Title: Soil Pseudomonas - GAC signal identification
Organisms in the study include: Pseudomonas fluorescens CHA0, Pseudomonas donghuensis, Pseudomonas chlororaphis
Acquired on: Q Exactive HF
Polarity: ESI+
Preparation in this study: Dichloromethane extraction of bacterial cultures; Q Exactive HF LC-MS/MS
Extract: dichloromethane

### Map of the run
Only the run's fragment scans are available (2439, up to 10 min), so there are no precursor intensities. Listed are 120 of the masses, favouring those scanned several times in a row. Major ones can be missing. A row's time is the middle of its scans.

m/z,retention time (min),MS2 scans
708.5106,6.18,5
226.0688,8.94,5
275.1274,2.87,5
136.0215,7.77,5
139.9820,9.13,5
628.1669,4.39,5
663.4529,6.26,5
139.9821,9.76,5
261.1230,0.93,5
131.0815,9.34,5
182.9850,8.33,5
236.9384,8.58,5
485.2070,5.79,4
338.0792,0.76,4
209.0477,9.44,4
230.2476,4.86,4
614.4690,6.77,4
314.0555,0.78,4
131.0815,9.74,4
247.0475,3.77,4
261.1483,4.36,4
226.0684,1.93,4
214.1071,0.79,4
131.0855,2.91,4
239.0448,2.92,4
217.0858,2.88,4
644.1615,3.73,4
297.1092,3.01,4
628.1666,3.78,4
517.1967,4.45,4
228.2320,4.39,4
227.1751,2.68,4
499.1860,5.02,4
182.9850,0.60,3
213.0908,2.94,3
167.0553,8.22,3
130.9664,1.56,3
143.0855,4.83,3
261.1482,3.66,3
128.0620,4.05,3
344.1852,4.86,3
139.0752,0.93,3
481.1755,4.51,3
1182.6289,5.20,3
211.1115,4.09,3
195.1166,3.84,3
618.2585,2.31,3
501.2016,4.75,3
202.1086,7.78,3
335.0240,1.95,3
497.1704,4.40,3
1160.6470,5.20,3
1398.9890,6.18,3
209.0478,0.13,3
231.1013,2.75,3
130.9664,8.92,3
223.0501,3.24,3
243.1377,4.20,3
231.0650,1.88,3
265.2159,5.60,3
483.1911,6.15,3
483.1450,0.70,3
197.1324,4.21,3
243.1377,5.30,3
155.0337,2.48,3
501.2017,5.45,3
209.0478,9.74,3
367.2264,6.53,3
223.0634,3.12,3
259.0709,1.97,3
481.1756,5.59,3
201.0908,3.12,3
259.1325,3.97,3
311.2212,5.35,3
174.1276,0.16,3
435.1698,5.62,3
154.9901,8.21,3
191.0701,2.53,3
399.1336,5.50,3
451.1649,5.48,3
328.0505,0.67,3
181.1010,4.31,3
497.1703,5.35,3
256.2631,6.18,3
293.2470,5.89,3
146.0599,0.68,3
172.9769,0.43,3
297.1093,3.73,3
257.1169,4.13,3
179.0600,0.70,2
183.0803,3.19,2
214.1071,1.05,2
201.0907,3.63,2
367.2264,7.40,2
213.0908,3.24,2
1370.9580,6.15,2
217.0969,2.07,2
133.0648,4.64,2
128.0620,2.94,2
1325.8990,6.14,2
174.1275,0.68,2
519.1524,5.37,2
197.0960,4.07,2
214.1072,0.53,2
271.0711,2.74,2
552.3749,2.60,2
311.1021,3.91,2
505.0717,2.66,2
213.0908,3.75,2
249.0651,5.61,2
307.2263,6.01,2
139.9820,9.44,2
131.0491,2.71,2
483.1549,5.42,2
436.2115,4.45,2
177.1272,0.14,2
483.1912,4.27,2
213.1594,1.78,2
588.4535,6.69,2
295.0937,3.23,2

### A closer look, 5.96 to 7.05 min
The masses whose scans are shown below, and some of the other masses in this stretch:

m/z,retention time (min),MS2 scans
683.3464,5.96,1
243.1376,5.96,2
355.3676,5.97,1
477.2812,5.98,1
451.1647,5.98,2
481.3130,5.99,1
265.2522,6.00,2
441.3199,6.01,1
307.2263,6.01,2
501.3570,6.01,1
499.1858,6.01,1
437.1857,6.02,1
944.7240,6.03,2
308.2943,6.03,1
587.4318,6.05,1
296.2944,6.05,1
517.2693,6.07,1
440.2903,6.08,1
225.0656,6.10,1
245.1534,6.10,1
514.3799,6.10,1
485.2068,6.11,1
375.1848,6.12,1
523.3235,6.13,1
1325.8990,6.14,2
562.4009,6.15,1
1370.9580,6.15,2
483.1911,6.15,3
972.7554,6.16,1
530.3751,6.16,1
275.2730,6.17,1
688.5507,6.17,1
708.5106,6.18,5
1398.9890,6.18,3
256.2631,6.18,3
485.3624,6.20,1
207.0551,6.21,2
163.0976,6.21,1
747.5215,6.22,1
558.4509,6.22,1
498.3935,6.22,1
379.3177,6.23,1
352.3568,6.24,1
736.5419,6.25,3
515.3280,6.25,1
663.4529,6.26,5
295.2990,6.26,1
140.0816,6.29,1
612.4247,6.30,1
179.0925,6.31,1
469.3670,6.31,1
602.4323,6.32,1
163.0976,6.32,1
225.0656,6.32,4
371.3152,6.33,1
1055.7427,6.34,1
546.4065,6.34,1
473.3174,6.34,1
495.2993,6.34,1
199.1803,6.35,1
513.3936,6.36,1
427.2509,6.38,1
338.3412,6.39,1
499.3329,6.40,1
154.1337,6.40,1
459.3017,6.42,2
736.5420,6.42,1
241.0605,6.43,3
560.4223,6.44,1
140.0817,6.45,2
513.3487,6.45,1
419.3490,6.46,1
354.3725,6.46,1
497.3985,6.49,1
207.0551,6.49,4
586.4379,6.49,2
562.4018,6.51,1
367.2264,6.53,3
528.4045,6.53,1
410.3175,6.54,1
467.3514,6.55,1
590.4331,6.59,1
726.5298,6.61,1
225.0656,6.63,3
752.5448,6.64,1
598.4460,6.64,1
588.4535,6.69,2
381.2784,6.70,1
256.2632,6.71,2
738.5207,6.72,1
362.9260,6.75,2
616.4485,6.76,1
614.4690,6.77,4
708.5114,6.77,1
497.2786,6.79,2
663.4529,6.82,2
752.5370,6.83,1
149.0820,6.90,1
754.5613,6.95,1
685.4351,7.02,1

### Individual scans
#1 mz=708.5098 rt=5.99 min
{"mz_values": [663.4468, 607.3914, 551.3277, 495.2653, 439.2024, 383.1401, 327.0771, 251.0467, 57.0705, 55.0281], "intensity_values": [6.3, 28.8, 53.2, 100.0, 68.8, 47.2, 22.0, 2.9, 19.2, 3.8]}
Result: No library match. Tentative formulas, best first: C46H66N3O3+, score 0.09.

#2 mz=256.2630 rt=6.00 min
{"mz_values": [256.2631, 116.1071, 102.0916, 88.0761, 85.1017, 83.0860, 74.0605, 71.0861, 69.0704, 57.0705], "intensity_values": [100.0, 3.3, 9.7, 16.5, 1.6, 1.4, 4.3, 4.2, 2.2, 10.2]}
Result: [M+H]+ of C16H33NO; probably Palmitamide, CCCCCCCCCCCCCCCC(N)=O or a near isomer.
Peak formulas, by exact mass:
m/z 256.2631 C16H34NO+ (precursor)
m/z 116.1071 C6H14NO+
m/z 102.0916 C5H12NO+
m/z 88.0761 C4H10NO+
m/z 85.1017 C6H13+
m/z 83.0860 C6H11+
m/z 74.0605 C3H8NO+
m/z 71.0861 C5H11+
m/z 69.0704 C5H9+
m/z 57.0705 C4H9+
Chance of each structure for C16H33NO [M+H]+:
Palmitamide, CCCCCCCCCCCCCCCC(N)=O, p=0.36
something else, p=0.64

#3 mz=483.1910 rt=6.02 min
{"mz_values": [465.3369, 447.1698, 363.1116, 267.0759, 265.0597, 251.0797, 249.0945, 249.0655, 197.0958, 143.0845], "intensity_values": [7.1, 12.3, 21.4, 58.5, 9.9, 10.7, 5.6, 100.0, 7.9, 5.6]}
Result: Best ion formula, uncertain: C29H27N2O5+. Possibly formed in the source.
Peak formulas, by exact mass:
m/z 447.1698 C29H23N2O3+ loss of 2 H2O
m/z 267.0759 C15H11N2O3+
m/z 251.0797 C12H13NO5+•
m/z 249.0655 C15H9N2O2+
m/z 197.0958 C14H13O+

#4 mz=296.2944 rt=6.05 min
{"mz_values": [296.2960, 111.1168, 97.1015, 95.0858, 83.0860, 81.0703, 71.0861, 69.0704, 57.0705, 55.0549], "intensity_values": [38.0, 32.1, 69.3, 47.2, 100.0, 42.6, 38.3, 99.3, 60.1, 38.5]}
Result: The ion is C19H38NO+.
Peak formulas, by exact mass:
m/z 296.2960 C19H38NO+ (precursor)
m/z 111.1168 C8H15+
m/z 97.1015 C7H13+
m/z 95.0858 C7H11+
m/z 83.0860 C6H11+
m/z 81.0703 C6H9+
m/z 71.0861 C5H11+
m/z 69.0704 C5H9+
m/z 57.0705 C4H9+
m/z 55.0549 C4H7+

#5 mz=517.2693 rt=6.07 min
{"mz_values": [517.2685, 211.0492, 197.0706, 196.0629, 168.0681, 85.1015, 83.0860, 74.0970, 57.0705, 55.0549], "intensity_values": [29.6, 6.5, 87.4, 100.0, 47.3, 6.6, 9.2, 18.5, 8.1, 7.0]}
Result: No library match. Formula: undetermined. By mass alone: 85.1015 C6H13+, 83.0860 C6H11+, 74.0970 C4H12N+.

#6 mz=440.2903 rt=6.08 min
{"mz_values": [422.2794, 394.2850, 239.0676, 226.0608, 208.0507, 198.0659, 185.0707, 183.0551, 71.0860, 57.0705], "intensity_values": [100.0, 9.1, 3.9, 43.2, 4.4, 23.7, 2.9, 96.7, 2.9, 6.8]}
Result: The ion is C26H38N3O3+.
Peak formulas, by exact mass:
m/z 422.2794 C26H36N3O2+ loss of H2O
m/z 394.2850 C25H36N3O+ loss of CH2O2
m/z 226.0608 C12H8N3O2+
m/z 198.0659 C11H8N3O+
m/z 183.0551 C11H7N2O+
m/z 57.0705 C4H9+

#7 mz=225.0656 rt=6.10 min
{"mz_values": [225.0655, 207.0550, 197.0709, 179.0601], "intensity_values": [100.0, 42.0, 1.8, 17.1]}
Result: Likely phenazine-1-carboxylic acid, O=C(O)c1cccc2nc3ccccc3nc12 (C13H8N2O2, [M+H]+).
Peak formulas, by exact mass:
m/z 225.0655 C13H9N2O2+ (precursor)
m/z 207.0550 C13H7N2O+ loss of H2O
m/z 197.0709 C12H9N2O+ loss of CO
m/z 179.0601 C12H7N2+ loss of CH2O2
Chance of each structure for C13H8N2O2 [M+H]+:
phenazine-1-carboxylic acid, O=C(O)c1cccc2nc3ccccc3nc12, p=0.90
something else, p=0.10

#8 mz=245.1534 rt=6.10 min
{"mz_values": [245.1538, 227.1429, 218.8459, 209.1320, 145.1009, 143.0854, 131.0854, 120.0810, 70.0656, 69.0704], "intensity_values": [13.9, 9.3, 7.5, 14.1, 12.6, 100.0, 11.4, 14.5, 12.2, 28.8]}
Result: Precursor ion composition C16H21O2+; no structure assigned.
Peak formulas, by exact mass:
m/z 245.1538 C16H21O2+ (precursor)
m/z 227.1429 C16H19O+ loss of H2O
m/z 209.1320 C16H17+ loss of 2 H2O
m/z 145.1009 C11H13+
m/z 143.0854 C11H11+
m/z 131.0854 C10H11+
m/z 69.0704 C5H9+

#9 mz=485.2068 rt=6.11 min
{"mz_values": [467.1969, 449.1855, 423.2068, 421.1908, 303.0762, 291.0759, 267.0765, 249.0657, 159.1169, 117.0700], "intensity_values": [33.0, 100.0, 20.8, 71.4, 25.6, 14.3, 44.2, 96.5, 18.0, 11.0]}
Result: Ion C29H29N2O5+, likely [M+H]+ of C29H28N2O5; structure open.
Peak formulas, by exact mass:
m/z 467.1969 C29H27N2O4+ loss of H2O
m/z 449.1855 C29H25N2O3+ loss of 2 H2O
m/z 423.2068 C28H27N2O2+ loss of CH2O3
m/z 421.1908 C28H25N2O2+ loss of CH2O2 + H2O
m/z 303.0762 C18H11N2O3+
m/z 291.0759 C17H11N2O3+
m/z 267.0765 C15H11N2O3+
m/z 249.0657 C15H9N2O2+
m/z 159.1169 C12H15+
m/z 117.0700 C9H9+

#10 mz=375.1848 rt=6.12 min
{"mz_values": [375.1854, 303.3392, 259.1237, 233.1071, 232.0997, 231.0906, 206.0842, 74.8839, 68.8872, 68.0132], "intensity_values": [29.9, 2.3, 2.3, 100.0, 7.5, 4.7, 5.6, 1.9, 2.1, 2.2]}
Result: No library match. Tentative formulas, best first: C19H27N4O2S+, score 0.69. Top candidate: [M+H]+ of C19H26N4O2S.

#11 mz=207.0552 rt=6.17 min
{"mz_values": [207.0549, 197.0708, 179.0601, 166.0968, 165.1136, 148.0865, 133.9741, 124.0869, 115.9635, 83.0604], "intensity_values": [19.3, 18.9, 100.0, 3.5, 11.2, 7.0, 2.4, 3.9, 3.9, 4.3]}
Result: Likely phenazine-1-carboxylic acid, O=C(O)c1cccc2nc3ccccc3nc12 (C13H8N2O2, [M+H-H2O]+). A better scan would help confirm this.
Peak formulas, by exact mass:
m/z 207.0549 C13H7N2O+ (precursor)
m/z 179.0601 C12H7N2+ loss of CO
Chance of each structure for C13H8N2O2 [M+H-H2O]+:
phenazine-1-carboxylic acid, O=C(O)c1cccc2nc3ccccc3nc12, p=0.81
phenazin-1-yl formate, O=COc1cccc2nc3ccccc3nc12, p=0.07
something else, p=0.12

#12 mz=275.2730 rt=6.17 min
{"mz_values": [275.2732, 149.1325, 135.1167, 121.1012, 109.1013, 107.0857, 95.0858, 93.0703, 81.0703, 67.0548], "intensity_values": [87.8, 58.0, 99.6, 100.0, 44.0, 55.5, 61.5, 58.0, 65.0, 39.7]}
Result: The ion is C20H35+.
Peak formulas, by exact mass:
m/z 275.2732 C20H35+ (precursor)
m/z 149.1325 C11H17+
m/z 135.1167 C10H15+
m/z 121.1012 C9H13+
m/z 109.1013 C8H13+
m/z 107.0857 C8H11+
m/z 95.0858 C7H11+
m/z 93.0703 C7H9+
m/z 81.0703 C6H9+
m/z 67.0548 C5H7+

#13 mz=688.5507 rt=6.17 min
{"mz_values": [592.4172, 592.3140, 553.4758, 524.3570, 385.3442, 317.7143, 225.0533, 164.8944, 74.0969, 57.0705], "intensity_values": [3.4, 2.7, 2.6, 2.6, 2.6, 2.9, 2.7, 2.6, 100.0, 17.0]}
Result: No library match. Tentative formulas, best first: C42H74NO6+, score 0.26. By mass alone: 74.0969 C4H12N+.

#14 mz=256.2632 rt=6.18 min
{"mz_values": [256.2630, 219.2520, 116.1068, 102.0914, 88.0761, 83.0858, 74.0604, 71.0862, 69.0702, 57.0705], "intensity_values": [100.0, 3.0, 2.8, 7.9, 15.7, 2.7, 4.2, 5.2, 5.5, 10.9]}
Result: [M+H]+ of C16H33NO; probably Palmitamide, CCCCCCCCCCCCCCCC(N)=O or a near isomer.
Peak formulas, by exact mass:
m/z 256.2630 C16H34NO+ (precursor)
m/z 116.1068 C6H14NO+
m/z 102.0914 C5H12NO+
m/z 88.0761 C4H10NO+
m/z 83.0858 C6H11+
m/z 74.0604 C3H8NO+
m/z 71.0862 C5H11+
m/z 69.0702 C5H9+
m/z 57.0705 C4H9+

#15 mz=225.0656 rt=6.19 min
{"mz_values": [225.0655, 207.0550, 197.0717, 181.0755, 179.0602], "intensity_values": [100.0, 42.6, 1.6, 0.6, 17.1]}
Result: Likely phenazine-1-carboxylic acid, O=C(O)c1cccc2nc3ccccc3nc12 (C13H8N2O2, [M+H]+). Likely class: Diazanaphthalenes.
Peak formulas, by exact mass:
m/z 225.0655 C13H9N2O2+ (precursor)
m/z 207.0550 C13H7N2O+ loss of H2O
m/z 179.0602 C12H7N2+ loss of CH2O2
Chance of each structure for C13H8N2O2 [M+H]+:
phenazine-1-carboxylic acid, O=C(O)c1cccc2nc3ccccc3nc12, p=0.90
something else, p=0.10

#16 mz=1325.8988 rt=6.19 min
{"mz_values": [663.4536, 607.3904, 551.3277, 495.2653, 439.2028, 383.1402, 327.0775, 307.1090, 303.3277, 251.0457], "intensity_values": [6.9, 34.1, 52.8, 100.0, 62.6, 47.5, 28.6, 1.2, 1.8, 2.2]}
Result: [2M+H]+ of C42H63O4P; best candidate, uncertain: Tris(2,4-di-tert-butylphenyl)phosphate, CC(C)(C)c1ccc(OP(=O)(Oc2ccc(C(C)(C)C)cc2C(C)(C)C)Oc2ccc(C(C)(C)C)cc2C(C)(C)C)c(C(C)(C)C)c1. Another ion of the same compound would help confirm this.
Peak formulas, by exact mass:
m/z 439.2028 C26H32O4P+
m/z 383.1402 C22H24O4P+
m/z 327.0775 C18H16O4P+

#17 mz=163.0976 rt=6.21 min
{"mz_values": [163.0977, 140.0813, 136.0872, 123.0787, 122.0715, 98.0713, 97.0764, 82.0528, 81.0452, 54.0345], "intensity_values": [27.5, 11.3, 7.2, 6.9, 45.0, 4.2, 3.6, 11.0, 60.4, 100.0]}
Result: The ion is C8H11N4+.
Peak formulas, by exact mass:
m/z 163.0977 C8H11N4+ (precursor)
m/z 136.0872 C7H10N3+ loss of HCN
m/z 122.0715 C6H8N3+ loss of C2H3N
m/z 98.0713 C4H8N3+ loss of C4H3N
m/z 81.0452 C4H5N2+ loss of C4H6N2
m/z 54.0345 C3H4N+

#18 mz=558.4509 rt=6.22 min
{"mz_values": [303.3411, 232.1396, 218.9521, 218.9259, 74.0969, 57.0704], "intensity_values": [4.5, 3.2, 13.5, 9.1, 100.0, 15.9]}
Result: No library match. Tentative formulas, best first: C35H60NO4+, score 0.64. Assuming C35H60NO4+: peaks explained: 74.0969 C4H12N+, 57.0704 C4H9+.

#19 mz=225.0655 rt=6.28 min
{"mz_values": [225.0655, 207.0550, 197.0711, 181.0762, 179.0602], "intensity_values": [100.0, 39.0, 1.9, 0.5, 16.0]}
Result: Likely phenazine-1-carboxylic acid, O=C(O)c1cccc2nc3ccccc3nc12 (C13H8N2O2, [M+H]+).
Peak formulas, by exact mass:
m/z 225.0655 C13H9N2O2+ (precursor)
m/z 207.0550 C13H7N2O+ loss of H2O
m/z 197.0711 C12H9N2O+ loss of CO
m/z 179.0602 C12H7N2+ loss of CH2O2
Chance of each structure for C13H8N2O2 [M+H]+:
phenazine-1-carboxylic acid, O=C(O)c1cccc2nc3ccccc3nc12, p=0.90
something else, p=0.10

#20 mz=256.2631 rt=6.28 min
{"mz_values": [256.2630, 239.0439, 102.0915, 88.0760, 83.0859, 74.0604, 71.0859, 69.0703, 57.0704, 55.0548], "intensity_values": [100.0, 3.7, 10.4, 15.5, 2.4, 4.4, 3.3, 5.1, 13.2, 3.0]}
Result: [M+H]+ of C16H33NO; a weak lead is Palmitamide, CCCCCCCCCCCCCCCC(N)=O or something close to it.
Peak formulas, by exact mass:
m/z 256.2630 C16H34NO+ (precursor)
m/z 102.0915 C5H12NO+
m/z 88.0760 C4H10NO+
m/z 83.0859 C6H11+
m/z 74.0604 C3H8NO+
m/z 71.0859 C5H11+
m/z 69.0703 C5H9+
m/z 57.0704 C4H9+
m/z 55.0548 C4H7+

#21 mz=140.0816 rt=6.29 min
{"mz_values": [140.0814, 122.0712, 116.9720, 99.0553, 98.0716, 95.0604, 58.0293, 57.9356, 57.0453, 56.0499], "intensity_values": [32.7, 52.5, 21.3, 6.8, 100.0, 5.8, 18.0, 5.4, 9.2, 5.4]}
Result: Ion C6H10N3O+, likely [M+H]+ of C6H9N3O; structure open.
Peak formulas, by exact mass:
m/z 140.0814 C6H10N3O+ (precursor)
m/z 122.0712 C6H8N3+ loss of H2O
m/z 99.0553 C4H7N2O+ loss of C2H3N
m/z 98.0716 C4H8N3+ loss of C2H2O
m/z 95.0604 C5H7N2+ loss of CH3NO
m/z 58.0293 C2H4NO+ loss of C4H6N2
m/z 57.0453 C2H5N2+ loss of C4H5NO
m/z 56.0499 C3H6N+ loss of C3H4N2O

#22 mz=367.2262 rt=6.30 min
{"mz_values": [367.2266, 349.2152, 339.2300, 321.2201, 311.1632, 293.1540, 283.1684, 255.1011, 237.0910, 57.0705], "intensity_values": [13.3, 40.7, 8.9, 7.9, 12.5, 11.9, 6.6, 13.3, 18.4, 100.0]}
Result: The ion is C24H31O3+.
Peak formulas, by exact mass:
m/z 367.2266 C24H31O3+ (precursor)
m/z 293.1540 C20H21O2+ loss of C4H10O
m/z 255.1011 C16H15O3+
m/z 237.0910 C16H13O2+
m/z 57.0705 C4H9+

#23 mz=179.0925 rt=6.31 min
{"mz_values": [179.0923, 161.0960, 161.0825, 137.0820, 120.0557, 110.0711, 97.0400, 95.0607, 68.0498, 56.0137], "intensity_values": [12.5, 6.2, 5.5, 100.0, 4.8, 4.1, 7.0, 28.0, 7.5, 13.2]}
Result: The ion is C8H11N4O+.
Peak formulas, by exact mass:
m/z 179.0923 C8H11N4O+ (precursor)
m/z 161.0825 C8H9N4+ loss of H2O
m/z 137.0820 C6H9N4+ loss of C2H2O
m/z 120.0557 C6H6N3+ loss of C2H5NO
m/z 110.0711 C5H8N3+ loss of C3H3NO
m/z 97.0400 C4H5N2O+ loss of C4H6N2
m/z 95.0607 C5H7N2+ loss of C3H4N2O
m/z 68.0498 C4H6N+
m/z 56.0137 C2H2NO+

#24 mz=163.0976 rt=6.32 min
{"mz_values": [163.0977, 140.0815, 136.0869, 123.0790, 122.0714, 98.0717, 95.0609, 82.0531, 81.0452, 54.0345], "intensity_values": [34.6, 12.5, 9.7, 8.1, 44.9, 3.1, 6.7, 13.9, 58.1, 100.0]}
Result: The ion is C8H11N4+.
Peak formulas, by exact mass:
m/z 163.0977 C8H11N4+ (precursor)
m/z 136.0869 C7H10N3+ loss of HCN
m/z 122.0714 C6H8N3+ loss of C2H3N
m/z 95.0609 C5H7N2+ loss of C3H4N2
m/z 81.0452 C4H5N2+ loss of C4H6N2
m/z 54.0345 C3H4N+

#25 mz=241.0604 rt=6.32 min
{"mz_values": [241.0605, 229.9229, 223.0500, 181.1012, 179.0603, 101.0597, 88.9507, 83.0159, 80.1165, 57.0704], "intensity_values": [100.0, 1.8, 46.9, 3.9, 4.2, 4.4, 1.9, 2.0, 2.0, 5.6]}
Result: Ion C13H9N2O3+, likely [M+H]+ of C13H8N2O3; structure open.
Peak formulas, by exact mass:
m/z 241.0605 C13H9N2O3+ (precursor)
m/z 223.0500 C13H7N2O2+ loss of H2O
m/z 179.0603 C12H7N2+ loss of CH2O3
Chance of each structure for C13H8N2O3 [M+H]+:
2-Hydroxyphenanzine-1-Carboxylic acid, O=C(O)c1c2[nH]c3ccccc3nc-2ccc1=O, p=0.13
6-hydroxyphenazine-1-carboxylic acid, O=C(O)c1cccc2nc3c(O)cccc3nc12, p=0.06
something else, p=0.81

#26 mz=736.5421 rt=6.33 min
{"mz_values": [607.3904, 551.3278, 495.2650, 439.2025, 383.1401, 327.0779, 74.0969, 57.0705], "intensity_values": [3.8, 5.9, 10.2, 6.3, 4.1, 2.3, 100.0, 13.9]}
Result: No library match. Tentative formulas, best first: C46H75NO4P+, score 0.12. By mass alone: 74.0969 C4H12N+.

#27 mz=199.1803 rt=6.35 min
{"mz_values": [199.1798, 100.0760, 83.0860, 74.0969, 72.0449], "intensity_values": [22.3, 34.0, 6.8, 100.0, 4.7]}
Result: Ion C11H23N2O+, likely [M+H]+ of C11H22N2O; structure open. Likely class: Organic carbonic acids and derivatives.
Peak formulas, by exact mass:
m/z 199.1798 C11H23N2O+ (precursor)
m/z 100.0760 C5H10NO+ loss of C6H13N
m/z 83.0860 C6H11+
m/z 74.0969 C4H12N+
m/z 72.0449 C3H6NO+
Chance of each structure for C11H22N2O [M+H]+:
3-cyclohexyl-1,1-diethylurea, CCN(CC)C(=O)NC1CCCCC1, p=0.20
something else, p=0.80

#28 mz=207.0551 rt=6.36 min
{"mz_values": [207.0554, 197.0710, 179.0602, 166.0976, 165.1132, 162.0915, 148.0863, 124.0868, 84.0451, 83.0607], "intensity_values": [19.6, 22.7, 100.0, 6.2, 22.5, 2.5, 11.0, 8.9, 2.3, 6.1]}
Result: Likely phenazine-1-carboxylic acid, O=C(O)c1cccc2nc3ccccc3nc12 (C13H8N2O2, [M+H-H2O]+).
Peak formulas, by exact mass:
m/z 207.0554 C13H7N2O+ (precursor)
m/z 179.0602 C12H7N2+ loss of CO
Chance of each structure for C13H8N2O2 [M+H-H2O]+:
phenazine-1-carboxylic acid, O=C(O)c1cccc2nc3ccccc3nc12, p=0.87
phenazin-1-yl formate, O=COc1cccc2nc3ccccc3nc12, p=0.07
something else, p=0.06

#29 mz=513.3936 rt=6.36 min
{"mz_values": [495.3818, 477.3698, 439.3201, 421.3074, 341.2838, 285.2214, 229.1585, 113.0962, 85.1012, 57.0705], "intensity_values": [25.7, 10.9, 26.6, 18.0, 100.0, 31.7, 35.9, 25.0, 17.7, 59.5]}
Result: The ion is C33H53O4+.
Peak formulas, by exact mass:
m/z 439.3201 C29H43O3+ loss of C4H10O
m/z 341.2838 C24H37O+
m/z 285.2214 C20H29O+
m/z 229.1585 C16H21O+
m/z 113.0962 C7H13O+
m/z 85.1012 C6H13+
m/z 57.0705 C4H9+

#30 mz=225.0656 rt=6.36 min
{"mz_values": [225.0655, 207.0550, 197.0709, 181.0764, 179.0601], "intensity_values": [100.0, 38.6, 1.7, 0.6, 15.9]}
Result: Likely phenazine-1-carboxylic acid, O=C(O)c1cccc2nc3ccccc3nc12 (C13H8N2O2, [M+H]+). Likely class: Diazanaphthalenes.
Peak formulas, by exact mass:
m/z 225.0655 C13H9N2O2+ (precursor)
m/z 207.0550 C13H7N2O+ loss of H2O
m/z 197.0709 C12H9N2O+ loss of CO
m/z 179.0601 C12H7N2+ loss of CH2O2
Chance of each structure for C13H8N2O2 [M+H]+:
phenazine-1-carboxylic acid, O=C(O)c1cccc2nc3ccccc3nc12, p=0.90
something else, p=0.10

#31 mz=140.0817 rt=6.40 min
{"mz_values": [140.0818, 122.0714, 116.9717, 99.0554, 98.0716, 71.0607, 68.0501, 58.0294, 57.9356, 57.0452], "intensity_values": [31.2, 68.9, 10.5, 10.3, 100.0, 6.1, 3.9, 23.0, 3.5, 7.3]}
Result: Ion C6H10N3O+, likely [M+H]+ of C6H9N3O; structure open.
Peak formulas, by exact mass:
m/z 140.0818 C6H10N3O+ (precursor)
m/z 122.0714 C6H8N3+ loss of H2O
m/z 99.0554 C4H7N2O+ loss of C2H3N
m/z 98.0716 C4H8N3+ loss of C2H2O
m/z 71.0607 C3H7N2+ loss of C3H3NO
m/z 58.0294 C2H4NO+ loss of C4H6N2
m/z 57.0452 C2H5N2+ loss of C4H5NO
Chance of each structure for C6H9N3O [M+H]+:
N-(1-methylpyrazol-4-yl)acetamide, CC(=O)Nc1cnn(C)c1, p=0.07
N-(2-methyl-1H-imidazol-5-yl)acetamide, CC(=O)Nc1cnc(C)[nH]1, p=0.06
something else, p=0.87

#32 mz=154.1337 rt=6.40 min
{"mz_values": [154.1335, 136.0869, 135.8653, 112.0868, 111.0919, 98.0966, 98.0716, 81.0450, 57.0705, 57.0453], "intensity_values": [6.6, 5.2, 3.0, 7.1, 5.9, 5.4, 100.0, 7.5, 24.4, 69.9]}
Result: Ion C8H16N3+, likely [M+H]+ of C8H15N3; structure open.
Peak formulas, by exact mass:
m/z 154.1335 C8H16N3+ (precursor)
m/z 112.0868 C5H10N3+ loss of C3H6
m/z 111.0919 C6H11N2+ loss of C2H5N
m/z 98.0966 C6H12N+ loss of C2H4N2
m/z 98.0716 C4H8N3+ loss of C4H8
m/z 81.0450 C4H5N2+ loss of C4H11N
m/z 57.0705 C4H9+ loss of C4H7N3
m/z 57.0453 C2H5N2+ loss of C6H11N

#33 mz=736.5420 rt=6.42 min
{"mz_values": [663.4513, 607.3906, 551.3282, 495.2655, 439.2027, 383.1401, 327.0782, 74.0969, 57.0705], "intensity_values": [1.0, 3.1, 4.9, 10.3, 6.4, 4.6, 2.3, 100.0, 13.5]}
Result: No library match. Tentative formulas, best first: C46H75NO4P+, score 0.16. By mass alone: 74.0969 C4H12N+.

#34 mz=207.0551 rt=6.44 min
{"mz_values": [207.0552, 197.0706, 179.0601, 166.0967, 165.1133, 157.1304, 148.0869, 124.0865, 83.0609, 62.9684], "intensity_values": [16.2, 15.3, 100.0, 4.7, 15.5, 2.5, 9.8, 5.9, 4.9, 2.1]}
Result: Likely phenazine-1-carboxylic acid, O=C(O)c1cccc2nc3ccccc3nc12 (C13H8N2O2, [M+H-H2O]+).
Peak formulas, by exact mass:
m/z 207.0552 C13H7N2O+ (precursor)
m/z 179.0601 C12H7N2+ loss of CO
Chance of each structure for C13H8N2O2 [M+H-H2O]+:
phenazine-1-carboxylic acid, O=C(O)c1cccc2nc3ccccc3nc12, p=0.87
phenazin-1-yl formate, O=COc1cccc2nc3ccccc3nc12, p=0.07
something else, p=0.06

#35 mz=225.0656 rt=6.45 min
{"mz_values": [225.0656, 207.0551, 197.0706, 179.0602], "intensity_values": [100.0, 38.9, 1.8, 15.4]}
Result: Likely phenazine-1-carboxylic acid, O=C(O)c1cccc2nc3ccccc3nc12 (C13H8N2O2, [M+H]+). Likely class: Diazanaphthalenes.
Peak formulas, by exact mass:
m/z 225.0656 C13H9N2O2+ (precursor)
m/z 207.0551 C13H7N2O+ loss of H2O
m/z 197.0706 C12H9N2O+ loss of CO
m/z 179.0602 C12H7N2+ loss of CH2O2
Chance of each structure for C13H8N2O2 [M+H]+:
phenazine-1-carboxylic acid, O=C(O)c1cccc2nc3ccccc3nc12, p=0.90
something else, p=0.10

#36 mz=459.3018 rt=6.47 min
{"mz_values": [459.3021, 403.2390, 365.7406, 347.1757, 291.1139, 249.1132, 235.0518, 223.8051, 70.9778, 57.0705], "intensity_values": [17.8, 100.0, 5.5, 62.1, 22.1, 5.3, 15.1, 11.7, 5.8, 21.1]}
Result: Best ion formula, uncertain: C28H44O3P+.
Peak formulas, by exact mass:
m/z 459.3021 C28H44O3P+ (precursor)
m/z 403.2390 C24H36O3P+ loss of C4H8
m/z 291.1139 C16H20O3P+
m/z 235.0518 C12H12O3P+
m/z 57.0705 C4H9+
Chance of each structure for C28H43O3P [M+H]+:
bis(2,4-ditert-butylphenyl) hydrogen phosphite, CC(C)(C)c1ccc(OP(O)Oc2ccc(C(C)(C)C)cc2C(C)(C)C)c(C(C)(C)C)c1, p=0.45
something else, p=0.55

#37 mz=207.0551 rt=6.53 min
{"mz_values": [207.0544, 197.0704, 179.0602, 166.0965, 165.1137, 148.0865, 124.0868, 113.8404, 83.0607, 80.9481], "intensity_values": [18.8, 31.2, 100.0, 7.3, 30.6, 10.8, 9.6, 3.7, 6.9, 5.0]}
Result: Likely phenazine-1-carboxylic acid, O=C(O)c1cccc2nc3ccccc3nc12 (C13H8N2O2, [M+H-H2O]+).
Peak formulas, by exact mass:
m/z 207.0544 C13H7N2O+ (precursor)
m/z 179.0602 C12H7N2+ loss of CO
Chance of each structure for C13H8N2O2 [M+H-H2O]+:
phenazine-1-carboxylic acid, O=C(O)c1cccc2nc3ccccc3nc12, p=0.87
phenazin-1-yl formate, O=COc1cccc2nc3ccccc3nc12, p=0.07
something else, p=0.06

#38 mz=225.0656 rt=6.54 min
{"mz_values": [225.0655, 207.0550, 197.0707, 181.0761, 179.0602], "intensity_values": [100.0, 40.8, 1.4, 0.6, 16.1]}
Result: Likely phenazine-1-carboxylic acid, O=C(O)c1cccc2nc3ccccc3nc12 (C13H8N2O2, [M+H]+). Likely class: Diazanaphthalenes.
Peak formulas, by exact mass:
m/z 225.0655 C13H9N2O2+ (precursor)
m/z 207.0550 C13H7N2O+ loss of H2O
m/z 179.0602 C12H7N2+ loss of CH2O2
Chance of each structure for C13H8N2O2 [M+H]+:
phenazine-1-carboxylic acid, O=C(O)c1cccc2nc3ccccc3nc12, p=0.90
something else, p=0.10

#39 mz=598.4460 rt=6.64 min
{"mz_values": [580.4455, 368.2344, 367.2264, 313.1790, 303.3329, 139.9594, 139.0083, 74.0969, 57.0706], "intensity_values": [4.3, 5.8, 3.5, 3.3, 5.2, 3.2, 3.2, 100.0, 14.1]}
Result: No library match. Tentative formulas, best first: C37H60NO5+, score 0.45. By mass alone: 74.0969 C4H12N+.

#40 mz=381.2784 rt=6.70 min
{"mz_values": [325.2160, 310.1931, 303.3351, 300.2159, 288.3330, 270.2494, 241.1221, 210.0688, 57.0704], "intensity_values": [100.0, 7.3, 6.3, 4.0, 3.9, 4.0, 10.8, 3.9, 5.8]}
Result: Best ion formula, uncertain: C26H37O2+.
Peak formulas, by exact mass:
m/z 325.2160 C22H29O2+ loss of C4H8
m/z 241.1221 C16H17O2+
m/z 57.0704 C4H9+
Chance of each structure for C26H36O2 [M+H]+:
CC1=CCC2C(C1)c1c(O)cc(C3CC4CCC3(C)C4(C)C)cc1OC2(C)C, p=0.20
something else, p=0.80

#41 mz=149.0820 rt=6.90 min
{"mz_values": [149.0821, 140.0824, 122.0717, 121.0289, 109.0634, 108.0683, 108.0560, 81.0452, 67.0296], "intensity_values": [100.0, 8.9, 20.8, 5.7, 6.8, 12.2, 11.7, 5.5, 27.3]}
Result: The ion is C7H9N4+.
Peak formulas, by exact mass:
m/z 149.0821 C7H9N4+ (precursor)
m/z 122.0717 C6H8N3+ loss of HCN
m/z 109.0634 C5H7N3+•
m/z 108.0683 C6H8N2+•
m/z 108.0560 C5H6N3+ loss of C2H3N
m/z 81.0452 C4H5N2+ loss of C3H4N2
m/z 67.0296 C3H3N2+ loss of C4H6N2

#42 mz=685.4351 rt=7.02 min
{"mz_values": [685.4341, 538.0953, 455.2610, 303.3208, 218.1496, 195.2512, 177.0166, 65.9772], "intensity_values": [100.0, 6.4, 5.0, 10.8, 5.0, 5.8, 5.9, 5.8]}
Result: The ion is C42H63NaO4P+. Another ion of the same compound would help confirm this.

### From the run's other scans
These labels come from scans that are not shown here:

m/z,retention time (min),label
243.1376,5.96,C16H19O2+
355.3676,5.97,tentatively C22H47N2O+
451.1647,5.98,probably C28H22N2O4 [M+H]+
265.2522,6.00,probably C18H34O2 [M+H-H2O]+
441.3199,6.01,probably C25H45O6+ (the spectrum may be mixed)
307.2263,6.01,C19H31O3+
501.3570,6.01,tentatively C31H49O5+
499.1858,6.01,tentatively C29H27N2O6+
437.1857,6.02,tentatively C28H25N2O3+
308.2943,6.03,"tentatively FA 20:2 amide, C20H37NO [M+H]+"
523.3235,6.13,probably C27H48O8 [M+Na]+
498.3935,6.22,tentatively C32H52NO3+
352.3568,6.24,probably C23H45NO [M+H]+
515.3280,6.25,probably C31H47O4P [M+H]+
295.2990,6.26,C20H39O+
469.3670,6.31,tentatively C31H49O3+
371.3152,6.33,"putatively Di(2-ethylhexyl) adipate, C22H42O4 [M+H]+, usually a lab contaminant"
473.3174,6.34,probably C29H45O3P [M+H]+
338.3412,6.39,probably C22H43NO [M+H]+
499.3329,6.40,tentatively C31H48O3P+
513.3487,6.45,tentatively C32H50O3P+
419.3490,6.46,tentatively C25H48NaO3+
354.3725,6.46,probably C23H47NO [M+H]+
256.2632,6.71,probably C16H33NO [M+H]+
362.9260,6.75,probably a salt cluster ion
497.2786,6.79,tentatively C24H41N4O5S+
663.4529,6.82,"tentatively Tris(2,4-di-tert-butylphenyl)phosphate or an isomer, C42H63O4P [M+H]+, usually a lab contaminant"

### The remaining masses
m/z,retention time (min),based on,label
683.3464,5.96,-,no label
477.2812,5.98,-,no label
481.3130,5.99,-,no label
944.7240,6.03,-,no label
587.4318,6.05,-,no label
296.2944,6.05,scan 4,C19H38NO+
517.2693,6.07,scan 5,no label
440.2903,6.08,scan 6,C26H38N3O3+
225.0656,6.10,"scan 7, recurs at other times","likely phenazine-1-carboxylic acid, C13H8N2O2 [M+H]+ (perhaps background, or a peak's tail)"
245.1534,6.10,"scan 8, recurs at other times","C16H21O2+ (perhaps background, or a peak's tail)"
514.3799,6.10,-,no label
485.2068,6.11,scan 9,probably C29H28N2O5 [M+H]+
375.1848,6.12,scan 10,no label
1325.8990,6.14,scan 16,"tentatively Tris(2,4-di-tert-butylphenyl)phosphate, C42H63O4P [2M+H]+, usually a lab contaminant"
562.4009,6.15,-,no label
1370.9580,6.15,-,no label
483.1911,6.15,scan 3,tentatively C29H27N2O5+
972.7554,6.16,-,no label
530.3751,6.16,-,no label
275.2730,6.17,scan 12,C20H35+
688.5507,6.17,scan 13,no label
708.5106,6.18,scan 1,no label
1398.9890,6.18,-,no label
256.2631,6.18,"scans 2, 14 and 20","likely Palmitamide or an isomer, C16H33NO [M+H]+, usually a lab contaminant"
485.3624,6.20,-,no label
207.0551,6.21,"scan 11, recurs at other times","likely phenazine-1-carboxylic acid, C13H8N2O2 [M+H-H2O]+ (perhaps background, or a peak's tail)"
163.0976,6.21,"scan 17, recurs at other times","C8H11N4+ (perhaps background, or a peak's tail)"
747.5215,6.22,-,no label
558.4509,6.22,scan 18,no label
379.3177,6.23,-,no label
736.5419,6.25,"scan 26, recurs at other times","no label (perhaps background, or a peak's tail)"
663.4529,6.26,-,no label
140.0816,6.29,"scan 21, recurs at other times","probably C6H9N3O [M+H]+ (perhaps background, or a peak's tail)"
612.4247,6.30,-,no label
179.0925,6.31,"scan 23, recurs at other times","C8H11N4O+ (perhaps background, or a peak's tail)"
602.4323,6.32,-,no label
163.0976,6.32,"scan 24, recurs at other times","C8H11N4+ (perhaps background, or a peak's tail)"
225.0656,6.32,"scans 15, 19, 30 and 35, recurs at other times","likely phenazine-1-carboxylic acid, C13H8N2O2 [M+H]+ (perhaps background, or a peak's tail)"
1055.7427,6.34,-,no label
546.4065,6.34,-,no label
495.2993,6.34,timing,probably [M+Na]+ of the molecule that gives 473.3174 (C29H45O3P)
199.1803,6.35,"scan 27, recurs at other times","probably C11H22N2O [M+H]+ (perhaps background, or a peak's tail)"
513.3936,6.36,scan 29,C33H53O4+
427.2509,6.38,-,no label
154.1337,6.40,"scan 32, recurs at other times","probably C8H15N3 [M+H]+ (perhaps background, or a peak's tail)"
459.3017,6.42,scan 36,tentatively C28H44O3P+
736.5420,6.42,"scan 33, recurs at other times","no label (perhaps background, or a peak's tail)"
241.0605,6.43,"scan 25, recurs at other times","probably C13H8N2O3 [M+H]+ (perhaps background, or a peak's tail)"
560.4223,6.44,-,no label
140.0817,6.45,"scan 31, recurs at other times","probably C6H9N3O [M+H]+ (perhaps background, or a peak's tail)"
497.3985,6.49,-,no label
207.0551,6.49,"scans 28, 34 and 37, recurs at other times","likely phenazine-1-carboxylic acid, C13H8N2O2 [M+H-H2O]+ (perhaps background, or a peak's tail)"
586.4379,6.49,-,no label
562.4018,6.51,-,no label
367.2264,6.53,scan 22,C24H31O3+
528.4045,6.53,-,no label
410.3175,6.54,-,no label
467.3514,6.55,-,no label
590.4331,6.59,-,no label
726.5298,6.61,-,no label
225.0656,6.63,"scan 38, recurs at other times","likely phenazine-1-carboxylic acid, C13H8N2O2 [M+H]+ (perhaps background, or a peak's tail)"
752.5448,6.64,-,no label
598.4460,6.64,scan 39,no label
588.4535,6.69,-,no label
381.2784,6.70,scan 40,tentatively C26H37O2+
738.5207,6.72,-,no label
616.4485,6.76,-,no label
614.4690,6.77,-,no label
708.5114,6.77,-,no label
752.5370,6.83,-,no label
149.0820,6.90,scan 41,C7H9N4+
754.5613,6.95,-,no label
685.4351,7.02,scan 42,probably C42H63NaO4P+

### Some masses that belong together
- At 6.34 min, 2 masses probably come from one molecule, C29H45O3P: 473.3174 [M+H]+ and 495.2993 [M+Na]+.